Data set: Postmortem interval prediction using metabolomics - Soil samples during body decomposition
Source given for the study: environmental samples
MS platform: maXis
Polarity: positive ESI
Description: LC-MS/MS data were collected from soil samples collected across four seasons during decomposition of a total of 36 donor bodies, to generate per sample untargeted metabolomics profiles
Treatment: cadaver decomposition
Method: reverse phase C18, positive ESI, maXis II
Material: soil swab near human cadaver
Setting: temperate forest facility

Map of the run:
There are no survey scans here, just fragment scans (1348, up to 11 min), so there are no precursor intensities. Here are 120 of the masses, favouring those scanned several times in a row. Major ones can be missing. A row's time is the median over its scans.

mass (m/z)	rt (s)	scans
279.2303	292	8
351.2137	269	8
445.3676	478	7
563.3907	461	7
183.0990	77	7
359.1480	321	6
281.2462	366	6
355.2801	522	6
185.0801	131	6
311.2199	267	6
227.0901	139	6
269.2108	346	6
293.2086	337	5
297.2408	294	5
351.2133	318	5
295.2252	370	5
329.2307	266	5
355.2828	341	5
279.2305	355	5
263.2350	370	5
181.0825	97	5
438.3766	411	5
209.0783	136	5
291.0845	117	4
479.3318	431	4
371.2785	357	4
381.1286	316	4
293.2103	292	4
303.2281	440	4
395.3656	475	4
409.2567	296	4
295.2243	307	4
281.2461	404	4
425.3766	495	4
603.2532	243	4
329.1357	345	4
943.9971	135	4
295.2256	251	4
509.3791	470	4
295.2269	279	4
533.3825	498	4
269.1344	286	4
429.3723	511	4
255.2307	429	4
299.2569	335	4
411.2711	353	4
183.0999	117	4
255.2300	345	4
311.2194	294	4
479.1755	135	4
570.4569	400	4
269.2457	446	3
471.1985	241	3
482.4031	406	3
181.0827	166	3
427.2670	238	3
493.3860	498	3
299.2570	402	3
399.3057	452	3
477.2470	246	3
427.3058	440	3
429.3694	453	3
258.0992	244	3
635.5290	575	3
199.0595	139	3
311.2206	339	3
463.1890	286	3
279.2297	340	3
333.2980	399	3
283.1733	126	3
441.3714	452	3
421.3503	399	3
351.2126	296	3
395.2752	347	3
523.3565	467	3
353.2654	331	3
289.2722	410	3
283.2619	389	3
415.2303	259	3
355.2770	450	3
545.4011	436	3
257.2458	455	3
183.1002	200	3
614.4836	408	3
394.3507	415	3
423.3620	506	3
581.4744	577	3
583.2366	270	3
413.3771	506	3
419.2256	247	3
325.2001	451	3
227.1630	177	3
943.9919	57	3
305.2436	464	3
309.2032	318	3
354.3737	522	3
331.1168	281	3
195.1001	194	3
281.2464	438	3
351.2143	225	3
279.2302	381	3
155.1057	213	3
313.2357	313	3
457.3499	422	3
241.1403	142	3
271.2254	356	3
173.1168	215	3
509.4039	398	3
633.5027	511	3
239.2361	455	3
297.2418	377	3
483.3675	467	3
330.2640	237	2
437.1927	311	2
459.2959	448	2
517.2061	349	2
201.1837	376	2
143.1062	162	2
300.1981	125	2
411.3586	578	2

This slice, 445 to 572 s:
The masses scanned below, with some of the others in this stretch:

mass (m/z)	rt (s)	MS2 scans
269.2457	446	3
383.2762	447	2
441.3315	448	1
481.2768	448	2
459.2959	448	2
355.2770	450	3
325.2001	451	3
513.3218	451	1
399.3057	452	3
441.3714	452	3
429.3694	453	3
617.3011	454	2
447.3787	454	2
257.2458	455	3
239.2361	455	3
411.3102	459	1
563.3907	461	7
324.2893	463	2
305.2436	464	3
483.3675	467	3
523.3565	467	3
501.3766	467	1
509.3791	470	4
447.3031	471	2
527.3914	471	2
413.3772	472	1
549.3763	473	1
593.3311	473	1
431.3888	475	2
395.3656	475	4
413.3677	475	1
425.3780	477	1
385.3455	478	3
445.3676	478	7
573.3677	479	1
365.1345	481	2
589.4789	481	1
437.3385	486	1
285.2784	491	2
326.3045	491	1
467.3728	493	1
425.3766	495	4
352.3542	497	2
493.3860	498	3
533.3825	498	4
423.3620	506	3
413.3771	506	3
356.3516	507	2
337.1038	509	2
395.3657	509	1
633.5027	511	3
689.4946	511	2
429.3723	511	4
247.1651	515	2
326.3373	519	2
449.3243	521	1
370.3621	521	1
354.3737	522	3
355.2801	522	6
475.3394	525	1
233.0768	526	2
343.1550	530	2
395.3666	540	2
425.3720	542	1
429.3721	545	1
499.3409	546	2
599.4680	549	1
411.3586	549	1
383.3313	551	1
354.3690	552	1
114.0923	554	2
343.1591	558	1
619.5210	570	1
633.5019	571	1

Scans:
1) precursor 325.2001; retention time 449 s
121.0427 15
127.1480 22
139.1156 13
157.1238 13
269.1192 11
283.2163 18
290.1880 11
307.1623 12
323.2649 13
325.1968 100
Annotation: Low-mass fragments fit 157.1238 C9H17O2+, 127.1480 C9H19+.

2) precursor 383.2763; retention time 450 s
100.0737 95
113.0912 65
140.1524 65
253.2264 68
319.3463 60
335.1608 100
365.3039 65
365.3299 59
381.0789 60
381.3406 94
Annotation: Unassigned.

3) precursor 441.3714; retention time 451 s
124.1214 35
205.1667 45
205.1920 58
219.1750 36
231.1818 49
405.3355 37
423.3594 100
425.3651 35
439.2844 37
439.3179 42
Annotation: Losses from the precursor: H2O to 423.3594. Formula candidates: C25H49N2O4+, score 0.16.

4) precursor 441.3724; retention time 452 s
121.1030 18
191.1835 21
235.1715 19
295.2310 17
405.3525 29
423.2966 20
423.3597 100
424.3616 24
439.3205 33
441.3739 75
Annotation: The ion is C30H49O2+.

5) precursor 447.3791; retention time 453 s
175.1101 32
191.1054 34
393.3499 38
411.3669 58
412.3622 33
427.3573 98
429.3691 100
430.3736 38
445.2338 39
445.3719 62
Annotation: Ion formula probably C29H51O3+. This scan alone may not settle the call.

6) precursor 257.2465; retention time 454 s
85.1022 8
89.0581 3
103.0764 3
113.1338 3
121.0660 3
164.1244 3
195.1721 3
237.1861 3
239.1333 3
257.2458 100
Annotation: Ion formula probably C16H33O2+.

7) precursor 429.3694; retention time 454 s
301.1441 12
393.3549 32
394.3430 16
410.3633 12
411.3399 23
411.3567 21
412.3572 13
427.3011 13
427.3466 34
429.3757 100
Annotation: Ion formula probably C29H49O2+. This scan alone may not settle the call.

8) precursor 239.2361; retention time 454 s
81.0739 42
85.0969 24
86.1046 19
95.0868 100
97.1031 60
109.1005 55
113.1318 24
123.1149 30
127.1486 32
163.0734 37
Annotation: Likely formula C16H30O ([M+H]+, ion C16H31O+). Much of the strong signal is not assigned to this ion.

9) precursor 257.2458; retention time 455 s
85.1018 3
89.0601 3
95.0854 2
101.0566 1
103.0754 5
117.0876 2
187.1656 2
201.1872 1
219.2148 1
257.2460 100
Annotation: The ion is C16H33O2+. Likely class: Fatty Acyls. This scan alone may not settle the call.
Assigned peaks:
- 85.1018: C6H13+
- 95.0854: C7H11+
- 103.0754: C5H11O2+
- 257.2460: precursor
Structure candidates for C16H32O2 [M+H]+, most likely first:
- Methyl pentadecanoate, CCCCCCCCCCCCCCC(=O)OC, p=22%
- Ethyl myristate, CCCCCCCCCCCCCC(=O)OCC, p=3%
- Palmitic acid, CCCCCCCCCCCCCCCC(=O)O, p=3%
- other, p=72%

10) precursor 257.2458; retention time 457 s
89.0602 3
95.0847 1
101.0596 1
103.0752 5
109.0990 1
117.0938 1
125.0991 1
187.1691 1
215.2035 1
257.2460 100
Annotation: Likely formula C16H32O2 ([M+H]+, ion C16H33O2+).
Assigned peaks:
- 95.0847: C7H11+
- 101.0596: C5H9O2+
- 103.0752: C5H11O2+
- 187.1691: C11H23O2+
- 257.2460: precursor
Structure candidates for C16H32O2 [M+H]+, most likely first:
- Methyl pentadecanoate, CCCCCCCCCCCCCCC(=O)OC, p=32%
- other, p=68%

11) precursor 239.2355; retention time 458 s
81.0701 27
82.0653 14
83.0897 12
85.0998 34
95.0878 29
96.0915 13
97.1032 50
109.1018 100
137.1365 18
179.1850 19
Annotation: Likely formula C16H32O2 ([M+H-H2O]+, ion C16H31O+). Likely class: Fatty Acyls. This scan alone may not settle the call.
Assigned peaks:
- 81.0701: C6H9+
- 85.0998: C6H13+
- 109.1018: C8H13+
Structure candidates for C16H32O2 [M+H-H2O]+, most likely first:
- Palmitic acid, CCCCCCCCCCCCCCCC(=O)O, p=42%
- 2,3-dimethyltetradecanoic acid, CCCCCCCCCCCC(C)C(C)C(=O)O, p=3%
- other, p=55%

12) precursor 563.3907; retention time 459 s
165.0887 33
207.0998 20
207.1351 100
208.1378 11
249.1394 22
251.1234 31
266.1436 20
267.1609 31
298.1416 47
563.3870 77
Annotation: Ion formula probably C31H56NaO7+.
Assigned peaks:
- 165.0887: C8H14NaO2+
- 207.1351: C11H20NaO2+
- 251.1234: C12H20NaO4+
- 267.1609: C15H23O4+
- 563.3870: precursor

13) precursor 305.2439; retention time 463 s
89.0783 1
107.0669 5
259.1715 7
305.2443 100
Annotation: The ion is C18H34NaO2+. This ion alone may not settle the call.

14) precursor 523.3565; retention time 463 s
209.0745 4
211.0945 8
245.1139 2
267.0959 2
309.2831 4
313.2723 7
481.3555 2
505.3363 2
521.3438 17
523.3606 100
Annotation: Ion formula probably C28H52NaO7+. This ion alone may not settle the call.

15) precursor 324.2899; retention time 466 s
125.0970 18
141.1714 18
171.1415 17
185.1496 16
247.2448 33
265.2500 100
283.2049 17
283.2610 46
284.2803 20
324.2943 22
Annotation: Ion formula probably C20H38NO2+.
Assigned peaks:
- 125.0970: C8H13O+
- 247.2448: C18H31+
- 265.2500: C18H33O+
- 283.2610: C18H35O2+

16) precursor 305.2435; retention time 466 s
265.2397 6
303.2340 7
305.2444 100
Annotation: The ion is C18H34NaO2+. This ion alone may not settle the call.

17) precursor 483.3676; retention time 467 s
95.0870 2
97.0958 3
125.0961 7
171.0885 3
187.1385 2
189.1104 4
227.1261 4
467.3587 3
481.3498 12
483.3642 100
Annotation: Ion formula probably C28H51O6+. This ion alone may not settle the call.

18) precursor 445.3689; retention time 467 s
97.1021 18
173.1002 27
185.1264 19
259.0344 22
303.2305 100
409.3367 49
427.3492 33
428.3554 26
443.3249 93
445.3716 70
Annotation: Ion formula probably C29H49O3+. This scan alone may not settle the call. Much of the strong signal is not assigned to this ion.

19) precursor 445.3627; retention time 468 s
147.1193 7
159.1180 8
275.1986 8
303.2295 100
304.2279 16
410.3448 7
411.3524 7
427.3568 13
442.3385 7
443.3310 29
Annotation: Ion formula probably C29H49O3+. This scan alone may not settle the call.
Assigned peaks:
- 159.1180: C12H15+
- 275.1986: C18H27O2+
- 303.2295: C20H31O2+
- 427.3568: C29H47O2+

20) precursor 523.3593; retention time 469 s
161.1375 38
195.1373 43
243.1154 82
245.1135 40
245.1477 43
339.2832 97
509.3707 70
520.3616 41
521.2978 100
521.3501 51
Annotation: The ion is C28H52NaO7+. This ion alone may not settle the call.

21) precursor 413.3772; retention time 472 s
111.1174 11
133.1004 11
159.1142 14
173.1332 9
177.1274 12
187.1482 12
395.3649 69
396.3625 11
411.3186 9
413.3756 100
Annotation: The ion is C29H49O+.
Assigned peaks:
- 111.1174: C8H15+
- 133.1004: C10H13+
- 173.1332: C13H17+
- 177.1274: C12H17O+
- 187.1482: C14H19+
- 395.3649: C29H47+
- 413.3756: precursor
Structure candidates for C29H48O [M+H]+, most likely first:
- 4,4-dimethyl-8,14-cholestadien-3beta-ol, CC(C)CCCC(C)C1CC=C2C3=C(CCC21C)C1(C)CCC(O)C(C)(C)C1CC3, p=9%
- CC(C)CCCC(C)C1CCC2C3=CC=C4CCC(O)CCC4(C)C(CCC21C)C3, p=5%
- other, p=86%

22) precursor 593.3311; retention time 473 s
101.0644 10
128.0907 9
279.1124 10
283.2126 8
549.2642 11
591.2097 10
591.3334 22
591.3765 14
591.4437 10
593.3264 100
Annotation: No confident match or formula.

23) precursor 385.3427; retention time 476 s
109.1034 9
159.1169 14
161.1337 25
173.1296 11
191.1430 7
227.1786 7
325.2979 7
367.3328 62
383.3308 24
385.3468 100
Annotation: Ion formula probably C27H45O+. Likely class: Steroids and steroid derivatives.
Assigned peaks:
- 159.1169: C12H15+
- 161.1337: C12H17+
- 191.1430: C13H19O+
- 227.1786: C17H23+
- 367.3328: C27H43+
- 385.3468: precursor

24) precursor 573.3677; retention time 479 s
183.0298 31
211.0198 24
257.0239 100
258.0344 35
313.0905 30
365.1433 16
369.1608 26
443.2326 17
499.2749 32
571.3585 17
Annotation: Ion formula probably C30H53O10+. This scan alone may not settle the call.

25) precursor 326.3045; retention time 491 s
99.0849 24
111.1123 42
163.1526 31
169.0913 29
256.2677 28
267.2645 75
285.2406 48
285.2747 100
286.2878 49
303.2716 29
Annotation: Ion formula probably C20H40NO2+.

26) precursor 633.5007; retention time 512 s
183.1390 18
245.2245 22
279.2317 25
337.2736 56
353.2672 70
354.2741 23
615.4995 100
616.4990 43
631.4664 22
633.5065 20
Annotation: Formula candidates: C39H69O6+, score 0.10.

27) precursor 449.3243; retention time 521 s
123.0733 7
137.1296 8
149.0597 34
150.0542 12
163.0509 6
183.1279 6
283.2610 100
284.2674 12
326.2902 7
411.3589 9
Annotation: Ion formula probably C27H45O5+.
Assigned peaks:
- 149.0597: C9H9O2+
- 283.2610: C18H35O2+

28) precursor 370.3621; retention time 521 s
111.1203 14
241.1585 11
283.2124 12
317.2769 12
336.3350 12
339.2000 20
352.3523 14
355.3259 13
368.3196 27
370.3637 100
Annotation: Ion formula probably C23H48NO2+. This scan alone may not settle the call.

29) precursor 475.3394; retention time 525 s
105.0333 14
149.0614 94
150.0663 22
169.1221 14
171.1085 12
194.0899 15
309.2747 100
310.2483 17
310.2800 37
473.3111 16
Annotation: The ion is C29H47O5+. This scan alone may not settle the call. Much of the strong signal is not assigned to this ion.

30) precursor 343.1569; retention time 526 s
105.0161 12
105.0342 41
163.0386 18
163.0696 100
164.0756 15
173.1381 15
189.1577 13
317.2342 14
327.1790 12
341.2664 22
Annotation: Ion formula probably C20H23O5+. This scan alone may not settle the call. Much of the strong signal is not assigned to this ion.

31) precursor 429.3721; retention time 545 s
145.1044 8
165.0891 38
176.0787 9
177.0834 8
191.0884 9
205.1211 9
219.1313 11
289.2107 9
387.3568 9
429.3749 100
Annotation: Ion formula probably C29H49O2+.

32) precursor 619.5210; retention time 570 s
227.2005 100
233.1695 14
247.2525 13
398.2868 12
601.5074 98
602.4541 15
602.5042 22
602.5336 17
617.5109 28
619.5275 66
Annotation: Losses from the precursor: H2O to 601.5074.

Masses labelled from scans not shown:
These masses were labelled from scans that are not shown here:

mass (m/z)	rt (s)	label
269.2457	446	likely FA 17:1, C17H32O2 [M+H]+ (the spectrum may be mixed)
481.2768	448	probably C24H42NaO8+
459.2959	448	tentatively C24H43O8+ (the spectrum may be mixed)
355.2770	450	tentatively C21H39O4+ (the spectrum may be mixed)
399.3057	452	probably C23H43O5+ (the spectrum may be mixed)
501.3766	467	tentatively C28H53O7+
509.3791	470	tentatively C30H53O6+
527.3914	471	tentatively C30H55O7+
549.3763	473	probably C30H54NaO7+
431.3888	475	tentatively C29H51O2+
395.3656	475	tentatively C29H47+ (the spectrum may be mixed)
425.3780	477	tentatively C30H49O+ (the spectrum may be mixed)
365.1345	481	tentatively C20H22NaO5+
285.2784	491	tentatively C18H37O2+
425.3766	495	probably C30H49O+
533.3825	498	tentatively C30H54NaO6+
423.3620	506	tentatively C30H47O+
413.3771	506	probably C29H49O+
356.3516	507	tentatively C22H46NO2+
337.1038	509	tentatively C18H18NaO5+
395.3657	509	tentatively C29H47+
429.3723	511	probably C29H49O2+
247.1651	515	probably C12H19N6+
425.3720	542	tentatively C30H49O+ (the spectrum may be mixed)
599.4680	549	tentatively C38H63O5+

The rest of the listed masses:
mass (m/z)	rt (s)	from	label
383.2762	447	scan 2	unknown
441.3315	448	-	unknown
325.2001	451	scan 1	unknown
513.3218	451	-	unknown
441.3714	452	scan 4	probably C30H49O2+
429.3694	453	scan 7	tentatively C29H49O2+
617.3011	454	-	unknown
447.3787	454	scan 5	tentatively C29H51O3+
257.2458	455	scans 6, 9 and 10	probably C16H32O2 [M+H]+
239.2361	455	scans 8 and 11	probably C16H30O [M+H]+ (the spectrum may be mixed)
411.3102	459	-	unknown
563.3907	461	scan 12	tentatively C31H56NaO7+
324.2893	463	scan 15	tentatively C20H38NO2+
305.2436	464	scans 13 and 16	probably C18H34NaO2+
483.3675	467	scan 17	tentatively C28H51O6+
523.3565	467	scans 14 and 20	tentatively C28H52NaO7+
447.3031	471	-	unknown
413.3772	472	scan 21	C29H49O+
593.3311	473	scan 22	unknown
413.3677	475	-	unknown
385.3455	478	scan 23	tentatively C27H45O+
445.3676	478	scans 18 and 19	tentatively C29H49O3+ (the spectrum may be mixed)
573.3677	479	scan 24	tentatively C30H53O10+
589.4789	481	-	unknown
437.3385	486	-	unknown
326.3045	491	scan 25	tentatively C20H40NO2+
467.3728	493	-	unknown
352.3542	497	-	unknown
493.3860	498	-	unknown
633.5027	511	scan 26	unknown
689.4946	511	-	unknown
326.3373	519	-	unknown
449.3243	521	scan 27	tentatively C27H45O5+
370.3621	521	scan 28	tentatively C23H48NO2+
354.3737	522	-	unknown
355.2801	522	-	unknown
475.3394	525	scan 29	probably C29H47O5+ (the spectrum may be mixed)
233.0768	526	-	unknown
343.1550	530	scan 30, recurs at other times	tentatively C20H23O5+ (the spectrum may be mixed) (perhaps background, or a peak's tail)
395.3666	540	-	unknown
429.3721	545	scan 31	tentatively C29H49O2+
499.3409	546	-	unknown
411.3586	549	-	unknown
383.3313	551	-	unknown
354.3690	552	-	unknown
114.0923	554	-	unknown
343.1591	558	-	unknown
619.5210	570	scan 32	unknown
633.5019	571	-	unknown